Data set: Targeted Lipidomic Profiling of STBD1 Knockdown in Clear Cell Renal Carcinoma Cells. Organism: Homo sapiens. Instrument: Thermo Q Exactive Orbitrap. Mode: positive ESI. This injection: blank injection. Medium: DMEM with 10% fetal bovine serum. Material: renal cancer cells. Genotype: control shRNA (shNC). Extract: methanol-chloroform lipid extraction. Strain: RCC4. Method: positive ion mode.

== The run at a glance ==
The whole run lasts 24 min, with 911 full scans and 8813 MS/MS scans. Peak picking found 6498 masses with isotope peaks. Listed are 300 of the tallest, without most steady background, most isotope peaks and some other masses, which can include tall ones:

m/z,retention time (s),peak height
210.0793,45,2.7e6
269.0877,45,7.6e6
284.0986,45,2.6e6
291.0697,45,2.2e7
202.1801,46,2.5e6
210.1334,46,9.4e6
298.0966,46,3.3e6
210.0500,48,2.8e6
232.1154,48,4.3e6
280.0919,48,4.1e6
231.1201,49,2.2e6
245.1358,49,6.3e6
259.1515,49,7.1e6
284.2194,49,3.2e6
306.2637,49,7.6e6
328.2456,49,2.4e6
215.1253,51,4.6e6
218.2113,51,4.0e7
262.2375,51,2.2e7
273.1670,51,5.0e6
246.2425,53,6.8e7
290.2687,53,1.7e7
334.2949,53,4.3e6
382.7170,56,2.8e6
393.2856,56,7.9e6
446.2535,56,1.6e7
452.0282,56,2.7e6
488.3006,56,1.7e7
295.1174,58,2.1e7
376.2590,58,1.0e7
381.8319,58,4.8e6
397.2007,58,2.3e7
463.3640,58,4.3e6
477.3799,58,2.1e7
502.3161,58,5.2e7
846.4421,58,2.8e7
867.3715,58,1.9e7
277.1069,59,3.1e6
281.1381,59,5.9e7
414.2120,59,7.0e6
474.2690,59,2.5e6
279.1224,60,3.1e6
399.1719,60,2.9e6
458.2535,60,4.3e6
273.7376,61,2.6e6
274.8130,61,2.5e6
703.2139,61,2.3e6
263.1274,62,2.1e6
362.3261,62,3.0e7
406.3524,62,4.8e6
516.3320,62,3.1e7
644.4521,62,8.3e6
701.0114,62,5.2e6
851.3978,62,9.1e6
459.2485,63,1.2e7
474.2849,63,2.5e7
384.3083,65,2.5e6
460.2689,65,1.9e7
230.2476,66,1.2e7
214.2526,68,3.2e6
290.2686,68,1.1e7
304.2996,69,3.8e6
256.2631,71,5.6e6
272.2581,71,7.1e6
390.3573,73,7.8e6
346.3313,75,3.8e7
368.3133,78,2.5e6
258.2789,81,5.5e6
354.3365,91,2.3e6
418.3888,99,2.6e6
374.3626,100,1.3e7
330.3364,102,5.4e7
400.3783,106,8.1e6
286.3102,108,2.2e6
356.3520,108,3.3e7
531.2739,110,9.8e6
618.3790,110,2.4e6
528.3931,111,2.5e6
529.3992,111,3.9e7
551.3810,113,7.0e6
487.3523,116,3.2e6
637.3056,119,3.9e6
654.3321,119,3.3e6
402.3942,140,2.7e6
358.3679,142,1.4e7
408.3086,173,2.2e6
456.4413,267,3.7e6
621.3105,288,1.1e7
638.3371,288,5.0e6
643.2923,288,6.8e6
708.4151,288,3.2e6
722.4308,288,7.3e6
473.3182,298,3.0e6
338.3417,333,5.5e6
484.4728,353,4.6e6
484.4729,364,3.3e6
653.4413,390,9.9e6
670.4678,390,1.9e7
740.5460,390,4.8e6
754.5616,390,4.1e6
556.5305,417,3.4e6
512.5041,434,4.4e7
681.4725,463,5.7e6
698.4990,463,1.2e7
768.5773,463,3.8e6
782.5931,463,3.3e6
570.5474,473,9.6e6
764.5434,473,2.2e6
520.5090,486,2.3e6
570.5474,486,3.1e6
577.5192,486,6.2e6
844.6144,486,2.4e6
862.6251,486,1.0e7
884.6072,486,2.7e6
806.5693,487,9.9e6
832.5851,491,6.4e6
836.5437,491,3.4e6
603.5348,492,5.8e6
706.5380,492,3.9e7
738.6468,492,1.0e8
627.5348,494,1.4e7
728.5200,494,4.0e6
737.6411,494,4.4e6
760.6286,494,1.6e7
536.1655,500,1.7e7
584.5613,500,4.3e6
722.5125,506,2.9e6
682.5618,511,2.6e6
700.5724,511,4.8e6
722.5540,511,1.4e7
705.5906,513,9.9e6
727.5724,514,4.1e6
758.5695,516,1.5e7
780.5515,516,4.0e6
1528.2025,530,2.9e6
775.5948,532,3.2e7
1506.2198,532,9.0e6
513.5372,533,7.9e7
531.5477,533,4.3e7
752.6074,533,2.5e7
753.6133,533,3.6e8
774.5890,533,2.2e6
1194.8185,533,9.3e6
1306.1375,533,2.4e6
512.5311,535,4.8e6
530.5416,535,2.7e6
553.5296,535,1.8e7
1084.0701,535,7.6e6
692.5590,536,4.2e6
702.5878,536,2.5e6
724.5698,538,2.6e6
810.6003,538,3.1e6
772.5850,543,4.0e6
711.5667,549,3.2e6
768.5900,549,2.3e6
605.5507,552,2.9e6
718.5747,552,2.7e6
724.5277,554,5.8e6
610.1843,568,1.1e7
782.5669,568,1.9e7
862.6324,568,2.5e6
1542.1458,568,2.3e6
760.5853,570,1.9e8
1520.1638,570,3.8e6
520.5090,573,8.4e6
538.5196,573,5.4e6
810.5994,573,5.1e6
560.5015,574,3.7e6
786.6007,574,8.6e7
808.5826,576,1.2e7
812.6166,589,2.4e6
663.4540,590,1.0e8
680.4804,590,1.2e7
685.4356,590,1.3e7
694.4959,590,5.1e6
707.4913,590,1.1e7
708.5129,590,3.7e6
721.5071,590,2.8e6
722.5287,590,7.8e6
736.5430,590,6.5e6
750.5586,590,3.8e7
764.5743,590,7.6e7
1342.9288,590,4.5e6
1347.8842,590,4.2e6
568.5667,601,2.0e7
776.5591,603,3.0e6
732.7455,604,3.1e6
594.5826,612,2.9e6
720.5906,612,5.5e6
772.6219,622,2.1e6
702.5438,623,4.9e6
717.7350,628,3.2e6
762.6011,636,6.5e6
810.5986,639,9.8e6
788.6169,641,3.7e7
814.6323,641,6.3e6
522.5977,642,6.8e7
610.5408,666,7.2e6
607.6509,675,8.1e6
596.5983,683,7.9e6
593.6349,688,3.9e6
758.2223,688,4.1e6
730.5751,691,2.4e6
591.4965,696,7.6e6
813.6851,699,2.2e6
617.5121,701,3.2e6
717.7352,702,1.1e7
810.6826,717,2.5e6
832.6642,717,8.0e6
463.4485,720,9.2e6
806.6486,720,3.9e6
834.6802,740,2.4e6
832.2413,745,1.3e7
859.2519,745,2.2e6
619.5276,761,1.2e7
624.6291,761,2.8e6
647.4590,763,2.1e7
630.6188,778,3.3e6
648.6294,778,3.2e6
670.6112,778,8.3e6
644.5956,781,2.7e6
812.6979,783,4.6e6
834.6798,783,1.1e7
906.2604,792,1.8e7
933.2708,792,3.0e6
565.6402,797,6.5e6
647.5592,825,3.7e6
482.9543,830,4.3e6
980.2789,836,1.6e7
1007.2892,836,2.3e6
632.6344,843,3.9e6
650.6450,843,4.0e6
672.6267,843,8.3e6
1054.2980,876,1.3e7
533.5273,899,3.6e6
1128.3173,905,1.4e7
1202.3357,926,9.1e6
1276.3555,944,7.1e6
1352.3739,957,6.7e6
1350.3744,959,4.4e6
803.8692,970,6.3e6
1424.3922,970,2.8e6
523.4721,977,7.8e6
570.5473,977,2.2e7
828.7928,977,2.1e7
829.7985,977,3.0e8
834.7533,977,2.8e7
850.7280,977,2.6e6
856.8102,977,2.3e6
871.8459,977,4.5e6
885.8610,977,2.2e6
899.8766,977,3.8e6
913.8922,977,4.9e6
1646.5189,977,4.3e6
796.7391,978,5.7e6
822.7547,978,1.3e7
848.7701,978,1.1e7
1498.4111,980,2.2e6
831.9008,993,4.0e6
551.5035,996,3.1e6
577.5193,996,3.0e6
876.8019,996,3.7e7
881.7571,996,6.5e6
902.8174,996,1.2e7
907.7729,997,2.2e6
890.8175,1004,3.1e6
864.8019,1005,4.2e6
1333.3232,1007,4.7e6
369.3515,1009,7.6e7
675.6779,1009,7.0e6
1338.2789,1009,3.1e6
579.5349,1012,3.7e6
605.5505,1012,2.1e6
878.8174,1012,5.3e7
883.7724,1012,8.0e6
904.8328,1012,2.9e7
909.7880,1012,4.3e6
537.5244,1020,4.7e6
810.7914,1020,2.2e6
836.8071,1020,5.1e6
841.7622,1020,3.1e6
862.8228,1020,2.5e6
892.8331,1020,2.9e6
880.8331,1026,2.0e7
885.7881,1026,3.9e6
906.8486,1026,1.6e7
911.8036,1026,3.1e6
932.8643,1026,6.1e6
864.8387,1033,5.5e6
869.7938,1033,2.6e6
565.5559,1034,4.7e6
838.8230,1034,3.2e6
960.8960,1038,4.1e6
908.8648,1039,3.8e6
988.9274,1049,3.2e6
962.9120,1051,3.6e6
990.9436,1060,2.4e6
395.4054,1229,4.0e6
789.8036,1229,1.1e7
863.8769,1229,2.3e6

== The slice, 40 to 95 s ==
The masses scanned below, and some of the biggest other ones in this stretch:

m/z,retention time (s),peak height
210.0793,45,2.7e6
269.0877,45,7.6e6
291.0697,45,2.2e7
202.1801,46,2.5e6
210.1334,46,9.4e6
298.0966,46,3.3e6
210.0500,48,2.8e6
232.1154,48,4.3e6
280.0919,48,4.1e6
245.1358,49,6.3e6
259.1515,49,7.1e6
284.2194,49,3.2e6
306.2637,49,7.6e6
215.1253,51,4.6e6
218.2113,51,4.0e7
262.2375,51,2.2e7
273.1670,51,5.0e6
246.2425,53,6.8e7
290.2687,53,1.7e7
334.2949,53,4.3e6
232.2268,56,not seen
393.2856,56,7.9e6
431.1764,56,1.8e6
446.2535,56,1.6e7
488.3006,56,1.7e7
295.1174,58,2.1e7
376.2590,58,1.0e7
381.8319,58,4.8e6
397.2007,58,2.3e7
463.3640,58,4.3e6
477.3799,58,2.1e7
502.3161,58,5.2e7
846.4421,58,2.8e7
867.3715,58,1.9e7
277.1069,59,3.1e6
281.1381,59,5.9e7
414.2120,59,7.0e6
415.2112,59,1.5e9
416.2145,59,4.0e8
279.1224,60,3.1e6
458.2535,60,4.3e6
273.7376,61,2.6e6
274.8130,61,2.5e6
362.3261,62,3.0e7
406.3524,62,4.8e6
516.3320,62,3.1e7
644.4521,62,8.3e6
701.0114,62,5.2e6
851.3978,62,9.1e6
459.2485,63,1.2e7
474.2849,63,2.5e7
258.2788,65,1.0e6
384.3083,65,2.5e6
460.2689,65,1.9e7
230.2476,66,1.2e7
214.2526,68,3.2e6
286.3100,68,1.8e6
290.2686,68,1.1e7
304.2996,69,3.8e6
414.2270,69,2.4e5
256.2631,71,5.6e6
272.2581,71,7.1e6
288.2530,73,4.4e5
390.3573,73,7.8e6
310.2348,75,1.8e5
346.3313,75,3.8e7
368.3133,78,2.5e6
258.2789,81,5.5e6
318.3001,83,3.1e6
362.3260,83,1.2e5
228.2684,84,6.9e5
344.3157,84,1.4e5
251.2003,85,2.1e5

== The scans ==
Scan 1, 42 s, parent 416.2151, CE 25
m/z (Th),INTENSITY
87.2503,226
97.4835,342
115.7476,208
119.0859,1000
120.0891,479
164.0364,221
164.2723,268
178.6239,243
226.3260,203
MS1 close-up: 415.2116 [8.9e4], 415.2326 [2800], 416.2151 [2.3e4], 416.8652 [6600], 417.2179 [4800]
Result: Composition C24H31O6+; not identified further. The selected precursor is its M+1 isotope peak.

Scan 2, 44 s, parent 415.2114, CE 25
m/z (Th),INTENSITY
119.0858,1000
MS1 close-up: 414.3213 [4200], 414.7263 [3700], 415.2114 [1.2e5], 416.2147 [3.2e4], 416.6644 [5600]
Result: Tentative composition C24H31O6+. Confidence 0.86.
Fragment ions: 119.0858 C9H11+

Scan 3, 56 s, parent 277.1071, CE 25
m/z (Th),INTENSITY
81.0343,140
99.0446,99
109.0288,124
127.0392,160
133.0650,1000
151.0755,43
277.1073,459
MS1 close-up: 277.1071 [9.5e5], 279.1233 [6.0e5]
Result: Composition C15H17O5+; not identified further. Confidence 0.99.
Fragment ions: 277.1073 precursor | 151.0755 C9H11O2+ | 133.0650 C9H9O+ | 127.0392 C6H7O3+ | 109.0288 C6H5O2+ | 99.0446 C5H7O2+ | 81.0343 C5H5O+

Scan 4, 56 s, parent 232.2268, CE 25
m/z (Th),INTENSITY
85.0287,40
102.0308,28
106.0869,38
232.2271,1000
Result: Tentative composition C13H30NO2+.

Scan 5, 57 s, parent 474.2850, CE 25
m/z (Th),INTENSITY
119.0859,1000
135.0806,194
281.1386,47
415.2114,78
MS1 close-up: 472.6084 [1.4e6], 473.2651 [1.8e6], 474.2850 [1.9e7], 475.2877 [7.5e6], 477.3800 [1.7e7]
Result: Composition C27H40NO6+; not identified further. Confidence 0.91.
Fragment ions: 135.0806 C9H11O+ | 119.0859 C9H11+

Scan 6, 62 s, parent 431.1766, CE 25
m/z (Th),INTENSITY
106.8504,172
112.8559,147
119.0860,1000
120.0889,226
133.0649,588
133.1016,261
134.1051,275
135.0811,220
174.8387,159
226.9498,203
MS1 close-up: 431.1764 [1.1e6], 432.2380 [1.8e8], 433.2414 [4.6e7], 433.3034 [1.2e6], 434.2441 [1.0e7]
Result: By mass alone: 135.0811 C9H11O+, 133.1016 C10H13+, 119.0860 C9H11+.

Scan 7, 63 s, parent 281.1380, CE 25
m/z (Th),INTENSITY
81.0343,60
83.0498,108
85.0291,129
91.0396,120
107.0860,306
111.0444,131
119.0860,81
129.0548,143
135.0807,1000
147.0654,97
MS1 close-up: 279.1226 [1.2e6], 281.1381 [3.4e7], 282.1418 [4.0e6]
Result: Composition C15H21O5+; not identified further. Confidence 0.99.
Fragment ions: 147.0654 C6H11O4+ | 135.0807 C9H11O+ | 129.0548 C6H9O3+ | 119.0860 C9H11+ | 111.0444 C6H7O2+ | 107.0860 C8H11+ | 91.0396 C3H7O3+ | 85.0291 C4H5O2+ | 83.0498 C5H7O+ | 81.0343 C5H5O+
Candidates for C15H22O6 [M+H-H2O]+, with the chance of each: Cc1ccc(C2OC(CO)C(O)C(C(O)CO)O2)cc1C: 0.09 | Cc1ccc(C2OCC(O)C(C(O)C(O)CO)O2)c(C)c1: 0.05 | something else: 0.86

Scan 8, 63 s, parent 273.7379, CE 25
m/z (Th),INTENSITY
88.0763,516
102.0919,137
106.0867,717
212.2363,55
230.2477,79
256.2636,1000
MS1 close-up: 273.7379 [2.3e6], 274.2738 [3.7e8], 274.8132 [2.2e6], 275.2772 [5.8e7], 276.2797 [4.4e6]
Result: Not annotated.

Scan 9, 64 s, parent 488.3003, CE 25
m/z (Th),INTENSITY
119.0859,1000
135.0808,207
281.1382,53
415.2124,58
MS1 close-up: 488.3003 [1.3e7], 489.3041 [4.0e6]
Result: Composition C28H42NO6+; not identified further. Confidence 0.96.
Fragment ions: 415.2124 C24H31O6+ (C4H11N lost) | 135.0808 C9H11O+ | 119.0859 C9H11+

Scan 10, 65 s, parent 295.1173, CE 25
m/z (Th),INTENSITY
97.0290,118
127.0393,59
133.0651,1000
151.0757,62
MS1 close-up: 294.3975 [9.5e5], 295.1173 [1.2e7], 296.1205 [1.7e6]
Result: Level 3: related to the [M+H-H2O]+ ion of 1-O-trans-cinnamoyl-beta-D-glucopyranose, O=C(C=Cc1ccccc1)OC1OC(CO)C(O)C(O)C1O, with +H2 (+2.0157 Da). Ion formula C15H19O6+. The scaffold is a hypothesis.
Fragment ions: 151.0757 C9H11O2+ | 133.0651 C9H9O+ | 127.0393 C6H7O3+ | 97.0290 C5H5O2+

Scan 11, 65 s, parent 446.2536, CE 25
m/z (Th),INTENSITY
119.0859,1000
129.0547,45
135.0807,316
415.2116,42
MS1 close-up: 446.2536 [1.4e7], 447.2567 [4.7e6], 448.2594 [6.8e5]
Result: C25H36NO6+; most likely C25H32O6 as [M+NH4]+. No structure assigned. Confidence 0.90.
Fragment ions: 135.0807 C9H11O+ | 129.0547 C6H9O3+ | 119.0859 C9H11+
Candidates for C25H32O6 [M+NH4]+, with the chance of each: Cc1ccc(C2OC(C(O)CO)C3OC(c4ccc(C)c(C)c4)OC(C)C3O2)cc1C: 0.13 | Cc1ccc(C2OC3COC(c4ccc(C(C)C)cc4)OC3C(C(O)CO)O2)cc1C: 0.09 | Cc1ccc(C2OCC3OC(c4ccc(C(C)C)cc4)OC(C(O)CO)C3O2)cc1C: 0.05 | something else: 0.73

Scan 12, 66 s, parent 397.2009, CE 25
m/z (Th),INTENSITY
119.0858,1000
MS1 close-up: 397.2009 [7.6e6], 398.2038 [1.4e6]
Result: Composition C24H29O5+; not identified further. Confidence 0.96.
Fragment ions: 119.0858 C9H11+
Candidates for C24H30O6 [M+H-H2O]+, with the chance of each: Dimethyldibenzylidene sorbitol, Cc1ccc(C2OC3COC(c4ccc(C)c(C)c4)OC3C(C(O)CO)O2)cc1C: 0.21 | Cc1ccc(C)c(C2OC3COC(c4cc(C)ccc4C)OC3C(C(O)CO)O2)c1: 0.07 | something else: 0.72

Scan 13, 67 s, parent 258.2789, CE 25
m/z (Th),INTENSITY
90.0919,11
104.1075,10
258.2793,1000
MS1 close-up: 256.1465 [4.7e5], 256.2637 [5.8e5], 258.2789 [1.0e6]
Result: Composition C16H36NO+; not identified further. Confidence 0.98.
Fragment ions: 258.2793 precursor | 104.1075 C5H14NO+ | 90.0919 C4H12NO+

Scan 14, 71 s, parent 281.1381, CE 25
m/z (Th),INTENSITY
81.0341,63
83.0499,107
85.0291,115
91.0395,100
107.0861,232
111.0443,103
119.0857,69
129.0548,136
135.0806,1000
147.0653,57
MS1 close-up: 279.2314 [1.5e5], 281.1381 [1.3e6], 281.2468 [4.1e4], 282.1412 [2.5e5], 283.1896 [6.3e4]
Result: Composition C15H21O5+; not identified further. Confidence 0.99.
Fragment ions: 147.0653 C6H11O4+ | 135.0806 C9H11O+ | 129.0548 C6H9O3+ | 119.0857 C9H11+ | 111.0443 C6H7O2+ | 107.0861 C8H11+ | 91.0395 C3H7O3+ | 85.0291 C4H5O2+ | 83.0499 C5H7O+ | 81.0341 C5H5O+
Candidates for C15H22O6 [M+H-H2O]+, with the chance of each: Cc1ccc(C2OC(CO)C(O)C(C(O)CO)O2)cc1C: 0.09 | Cc1ccc(C2OCC(O)C(C(O)C(O)CO)O2)c(C)c1: 0.05 | something else: 0.86

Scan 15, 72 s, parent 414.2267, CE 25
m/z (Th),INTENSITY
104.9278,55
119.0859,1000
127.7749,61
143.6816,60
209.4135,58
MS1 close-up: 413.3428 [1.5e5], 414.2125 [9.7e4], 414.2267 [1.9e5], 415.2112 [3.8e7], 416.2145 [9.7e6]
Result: Tentative composition C24H32NO5+. This ion alone may not settle the call. Confidence 0.69.
Fragment ions: 119.0859 C9H11+

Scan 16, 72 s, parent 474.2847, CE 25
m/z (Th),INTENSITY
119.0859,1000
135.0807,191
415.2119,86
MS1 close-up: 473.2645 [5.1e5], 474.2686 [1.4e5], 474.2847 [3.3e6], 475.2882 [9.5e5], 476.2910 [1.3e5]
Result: Composition C27H40NO6+; not identified further. Confidence 0.91.
Fragment ions: 135.0807 C9H11O+ | 119.0859 C9H11+

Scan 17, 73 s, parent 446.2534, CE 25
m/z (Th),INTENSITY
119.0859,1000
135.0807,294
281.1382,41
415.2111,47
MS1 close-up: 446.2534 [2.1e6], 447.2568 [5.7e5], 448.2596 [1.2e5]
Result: C25H36NO6+; most likely C25H32O6 as [M+NH4]+. No structure assigned. Confidence 0.90.
Fragment ions: 135.0807 C9H11O+ | 119.0859 C9H11+
Candidates for C25H32O6 [M+NH4]+, with the chance of each: Cc1ccc(C2OC(C(O)CO)C3OC(c4ccc(C)c(C)c4)OC(C)C3O2)cc1C: 0.13 | Cc1ccc(C2OC3COC(c4ccc(C(C)C)cc4)OC3C(C(O)CO)O2)cc1C: 0.09 | Cc1ccc(C2OCC3OC(c4ccc(C(C)C)cc4)OC(C(O)CO)C3O2)cc1C: 0.05 | something else: 0.73

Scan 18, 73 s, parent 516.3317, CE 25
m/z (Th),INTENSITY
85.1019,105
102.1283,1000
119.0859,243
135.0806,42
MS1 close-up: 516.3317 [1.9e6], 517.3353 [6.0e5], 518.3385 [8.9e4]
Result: Formula only (level 4): ion C30H46NO6+; adduct uncertain.
Fragment ions: 135.0806 C9H11O+ | 119.0859 C9H11+ | 102.1283 C6H16N+ | 85.1019 C6H13+

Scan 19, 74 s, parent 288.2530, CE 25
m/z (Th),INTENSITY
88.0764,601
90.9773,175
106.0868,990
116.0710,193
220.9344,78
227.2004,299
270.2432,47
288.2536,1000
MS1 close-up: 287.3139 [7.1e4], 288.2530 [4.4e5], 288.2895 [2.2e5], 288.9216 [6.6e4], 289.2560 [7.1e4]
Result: [M+H]+ of C16H33NO3: Lauryl diethanolamide, CCCCCCCCCCCC(=O)N(CCO)CCO, or an isomer much like it. Confidence 0.97.
Fragment ions: 288.2536 precursor | 116.0710 C5H10NO2+ | 106.0868 C4H12NO2+ | 88.0764 C4H10NO+
Candidates for C16H33NO3 [M+H]+, with the chance of each: Lauryl diethanolamide, CCCCCCCCCCCC(=O)N(CCO)CCO: 0.16 | something else: 0.84

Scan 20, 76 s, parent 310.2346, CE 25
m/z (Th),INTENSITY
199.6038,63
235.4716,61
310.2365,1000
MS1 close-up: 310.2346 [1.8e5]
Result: Appears at about the same time as scan 19, and together they fit one molecule, C16H33NO3, as [M+H]+ there and [M+Na]+ here. That would make the ion C16H33NNaO3+.

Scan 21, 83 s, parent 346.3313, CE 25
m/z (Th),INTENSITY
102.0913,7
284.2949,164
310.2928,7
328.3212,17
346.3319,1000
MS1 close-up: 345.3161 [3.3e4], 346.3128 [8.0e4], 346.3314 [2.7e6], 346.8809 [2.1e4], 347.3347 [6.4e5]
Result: Composition C20H44NO3+; not identified further. A better scan would help confirm this.

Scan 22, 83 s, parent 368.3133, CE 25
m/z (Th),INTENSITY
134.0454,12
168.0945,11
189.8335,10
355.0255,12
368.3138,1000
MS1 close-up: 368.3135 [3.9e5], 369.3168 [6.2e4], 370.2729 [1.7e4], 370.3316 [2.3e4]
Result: Composition C20H43NNaO3+; not identified further. This ion alone may not settle the call.

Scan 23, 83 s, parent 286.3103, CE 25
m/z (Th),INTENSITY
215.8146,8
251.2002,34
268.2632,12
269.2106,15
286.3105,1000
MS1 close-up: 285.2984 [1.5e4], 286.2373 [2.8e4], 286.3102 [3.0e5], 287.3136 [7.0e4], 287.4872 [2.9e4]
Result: Tentative composition C18H40NO+. A better scan would help confirm this.

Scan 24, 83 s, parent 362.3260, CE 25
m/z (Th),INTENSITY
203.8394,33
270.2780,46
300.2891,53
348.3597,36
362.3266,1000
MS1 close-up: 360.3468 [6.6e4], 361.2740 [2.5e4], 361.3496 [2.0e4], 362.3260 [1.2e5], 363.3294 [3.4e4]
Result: Tentative composition C20H44NO4+. A better scan would help confirm this.

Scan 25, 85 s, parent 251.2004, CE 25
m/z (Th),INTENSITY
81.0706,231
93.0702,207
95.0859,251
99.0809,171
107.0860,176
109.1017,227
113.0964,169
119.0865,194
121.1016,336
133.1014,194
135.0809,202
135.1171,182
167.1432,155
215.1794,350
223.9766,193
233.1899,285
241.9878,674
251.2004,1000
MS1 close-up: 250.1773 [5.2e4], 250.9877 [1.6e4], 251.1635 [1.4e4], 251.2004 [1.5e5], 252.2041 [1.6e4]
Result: Mass differences fit H2O to 233.1899, 2 H2O to 215.1794. By mass alone: 135.1171 C10H15+, 135.0809 C9H11O+, 133.1014 C10H13+, 121.1016 C9H13+, 119.0865 C9H11+, 113.0964 C7H13O+, 109.1017 C8H13+, 107.0860 C8H11+, 99.0809 C6H11O+, 95.0859 C7H11+, 93.0702 C7H9+, 81.0706 C6H9+.

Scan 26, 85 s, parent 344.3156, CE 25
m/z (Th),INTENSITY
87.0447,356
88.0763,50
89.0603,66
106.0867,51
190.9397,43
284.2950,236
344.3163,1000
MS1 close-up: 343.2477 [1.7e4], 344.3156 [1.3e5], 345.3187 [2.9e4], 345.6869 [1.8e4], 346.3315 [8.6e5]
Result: C20H42NO3+; most likely C20H41NO3 as [M+H]+. No structure assigned. Confidence 0.87.
Fragment ions: 344.3163 precursor | 106.0867 C4H12NO2+ | 88.0763 C4H10NO+ | 87.0447 C4H7O2+
Candidates for C20H41NO3 [M+H]+, with the chance of each: CCCCCCCCCCCCCCN(CCO)CCOC(C)=O (in silico): 0.19 | something else: 0.81

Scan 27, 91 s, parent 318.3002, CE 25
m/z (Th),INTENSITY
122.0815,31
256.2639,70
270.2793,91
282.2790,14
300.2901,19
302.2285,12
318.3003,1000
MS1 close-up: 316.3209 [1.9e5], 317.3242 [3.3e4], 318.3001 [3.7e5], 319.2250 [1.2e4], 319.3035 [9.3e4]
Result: Composition C18H40NO3+; not identified further.

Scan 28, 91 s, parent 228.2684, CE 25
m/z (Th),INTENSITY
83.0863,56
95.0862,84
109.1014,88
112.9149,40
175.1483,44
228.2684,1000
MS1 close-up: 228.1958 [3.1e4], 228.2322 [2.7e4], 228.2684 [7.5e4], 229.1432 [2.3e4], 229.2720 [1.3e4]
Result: Composition C15H34N+; not identified further.

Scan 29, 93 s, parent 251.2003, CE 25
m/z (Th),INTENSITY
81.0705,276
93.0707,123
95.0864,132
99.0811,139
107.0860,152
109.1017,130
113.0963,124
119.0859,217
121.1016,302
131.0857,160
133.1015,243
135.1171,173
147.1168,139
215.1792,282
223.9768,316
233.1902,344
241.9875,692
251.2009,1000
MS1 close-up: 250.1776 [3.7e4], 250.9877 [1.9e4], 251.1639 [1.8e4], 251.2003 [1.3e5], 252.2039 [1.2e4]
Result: Composition C16H27O2+; not identified further. Confidence 0.91.
Fragment ions: 251.2009 precursor | 147.1168 C11H15+ | 135.1171 C10H15+ | 133.1015 C10H13+ | 131.0857 C10H11+ | 121.1016 C9H13+ | 119.0859 C9H11+ | 113.0963 C7H13O+ | 109.1017 C8H13+ | 107.0860 C8H11+ | 99.0811 C6H11O+ | 95.0864 C7H11+ | 93.0707 C7H9+ | 81.0705 C6H9+

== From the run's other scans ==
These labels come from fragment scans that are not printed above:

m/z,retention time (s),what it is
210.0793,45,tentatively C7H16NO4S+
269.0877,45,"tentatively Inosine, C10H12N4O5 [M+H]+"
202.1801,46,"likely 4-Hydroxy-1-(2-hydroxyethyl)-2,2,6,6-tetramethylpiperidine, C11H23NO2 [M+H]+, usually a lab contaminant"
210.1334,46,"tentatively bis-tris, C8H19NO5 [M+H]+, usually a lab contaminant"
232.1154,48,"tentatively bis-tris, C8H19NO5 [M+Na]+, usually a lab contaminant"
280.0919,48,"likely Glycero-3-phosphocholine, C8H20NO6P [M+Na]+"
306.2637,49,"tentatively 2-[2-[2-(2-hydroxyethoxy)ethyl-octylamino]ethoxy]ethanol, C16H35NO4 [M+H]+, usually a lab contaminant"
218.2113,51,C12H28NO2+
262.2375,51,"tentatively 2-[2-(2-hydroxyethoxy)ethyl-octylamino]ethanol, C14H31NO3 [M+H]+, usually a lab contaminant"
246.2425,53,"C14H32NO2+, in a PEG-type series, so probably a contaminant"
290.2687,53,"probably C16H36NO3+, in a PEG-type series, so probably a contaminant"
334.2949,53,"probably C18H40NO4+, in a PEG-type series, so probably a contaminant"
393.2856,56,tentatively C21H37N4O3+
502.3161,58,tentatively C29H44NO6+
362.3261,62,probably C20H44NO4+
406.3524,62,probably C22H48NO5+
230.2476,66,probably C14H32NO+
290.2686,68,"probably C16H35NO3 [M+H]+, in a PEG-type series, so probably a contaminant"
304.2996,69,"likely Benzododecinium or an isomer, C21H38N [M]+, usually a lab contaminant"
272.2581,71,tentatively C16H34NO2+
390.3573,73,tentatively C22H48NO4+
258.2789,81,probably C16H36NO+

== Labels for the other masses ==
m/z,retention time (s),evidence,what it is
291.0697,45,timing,probably [M+Na]+ of the molecule that gives 269.0877 (tentatively Inosine)
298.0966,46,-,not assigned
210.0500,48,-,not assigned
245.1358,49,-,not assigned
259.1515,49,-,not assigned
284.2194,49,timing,"probably [M+Na]+ of the molecule that gives 262.2375 (C14H31NO3), usually a lab contaminant"
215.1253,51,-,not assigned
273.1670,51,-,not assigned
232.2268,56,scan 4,"tentatively C13H30NO2+ (not in the survey scan, so doubtful)"
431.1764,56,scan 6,not assigned
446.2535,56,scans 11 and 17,probably C25H32O6 [M+NH4]+
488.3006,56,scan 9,C28H42NO6+
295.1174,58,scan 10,C15H19O6+
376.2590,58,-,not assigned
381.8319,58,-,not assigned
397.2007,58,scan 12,C24H29O5+
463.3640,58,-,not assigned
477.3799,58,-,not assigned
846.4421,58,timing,probably [2M+NH4]+ of the molecule that gives 415.2112 (tentatively C24H30O6)
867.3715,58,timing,probably [2M+K]+ of the molecule that gives 415.2112 (tentatively C24H30O6)
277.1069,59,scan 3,C15H17O5+
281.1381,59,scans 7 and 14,C15H21O5+
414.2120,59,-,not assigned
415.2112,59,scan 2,"tentatively C24H31O6+, which with 846.4421 and 867.3715 fits [M+H]+ of C24H30O6"
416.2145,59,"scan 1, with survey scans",probably an isotope peak of 415.2112
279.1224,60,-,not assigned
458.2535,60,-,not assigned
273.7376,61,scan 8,not assigned
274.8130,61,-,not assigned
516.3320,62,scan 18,C30H46NO6+
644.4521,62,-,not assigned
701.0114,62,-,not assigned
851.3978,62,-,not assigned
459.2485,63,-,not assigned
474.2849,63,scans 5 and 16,C27H40NO6+
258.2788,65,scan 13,C16H36NO+
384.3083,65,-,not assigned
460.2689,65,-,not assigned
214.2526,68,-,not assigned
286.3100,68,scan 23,"tentatively C18H40NO+, in a PEG-type series, so probably a contaminant"
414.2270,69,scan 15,tentatively C24H32NO5+
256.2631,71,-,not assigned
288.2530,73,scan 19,"Lauryl diethanolamide or an isomer, C16H33NO3 [M+H]+, usually a lab contaminant"
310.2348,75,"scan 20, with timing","probably [M+Na]+ of the molecule that gives 288.2530 (Lauryl diethanolamide or an isomer), usually a lab contaminant"
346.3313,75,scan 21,probably C20H44NO3+
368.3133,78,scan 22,probably C20H43NNaO3+
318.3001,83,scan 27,probably C18H40NO3+
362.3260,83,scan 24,tentatively C20H44NO4+
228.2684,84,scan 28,probably C15H34N+
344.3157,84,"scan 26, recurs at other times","probably C20H41NO3 [M+H]+ (perhaps background, or a peak's tail)"
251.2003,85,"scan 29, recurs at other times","C16H27O2+ (perhaps background, or a peak's tail)"

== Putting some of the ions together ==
- At 45 s, 2 masses probably come from one molecule, tentatively Inosine (C10H12N4O5): 269.0877 [M+H]+ and 291.0697 [M+Na]+.
- At 51 s, 2 masses probably come from one molecule, tentatively 2-[2-(2-hydroxyethoxy)ethyl-octylamino]ethanol (C14H31NO3), usually a lab contaminant: 262.2375 [M+H]+ and 284.2194 [M+Na]+.
- At 59 s, 3 masses probably come from one molecule, C24H30O6: 415.2112 [M+H]+, 846.4421 [2M+NH4]+ and 867.3715 [2M+K]+.
- At 73 s, 2 masses probably come from one molecule, Lauryl diethanolamide or an isomer (C16H33NO3), usually a lab contaminant: 288.2530 [M+H]+ and 310.2348 [M+Na]+.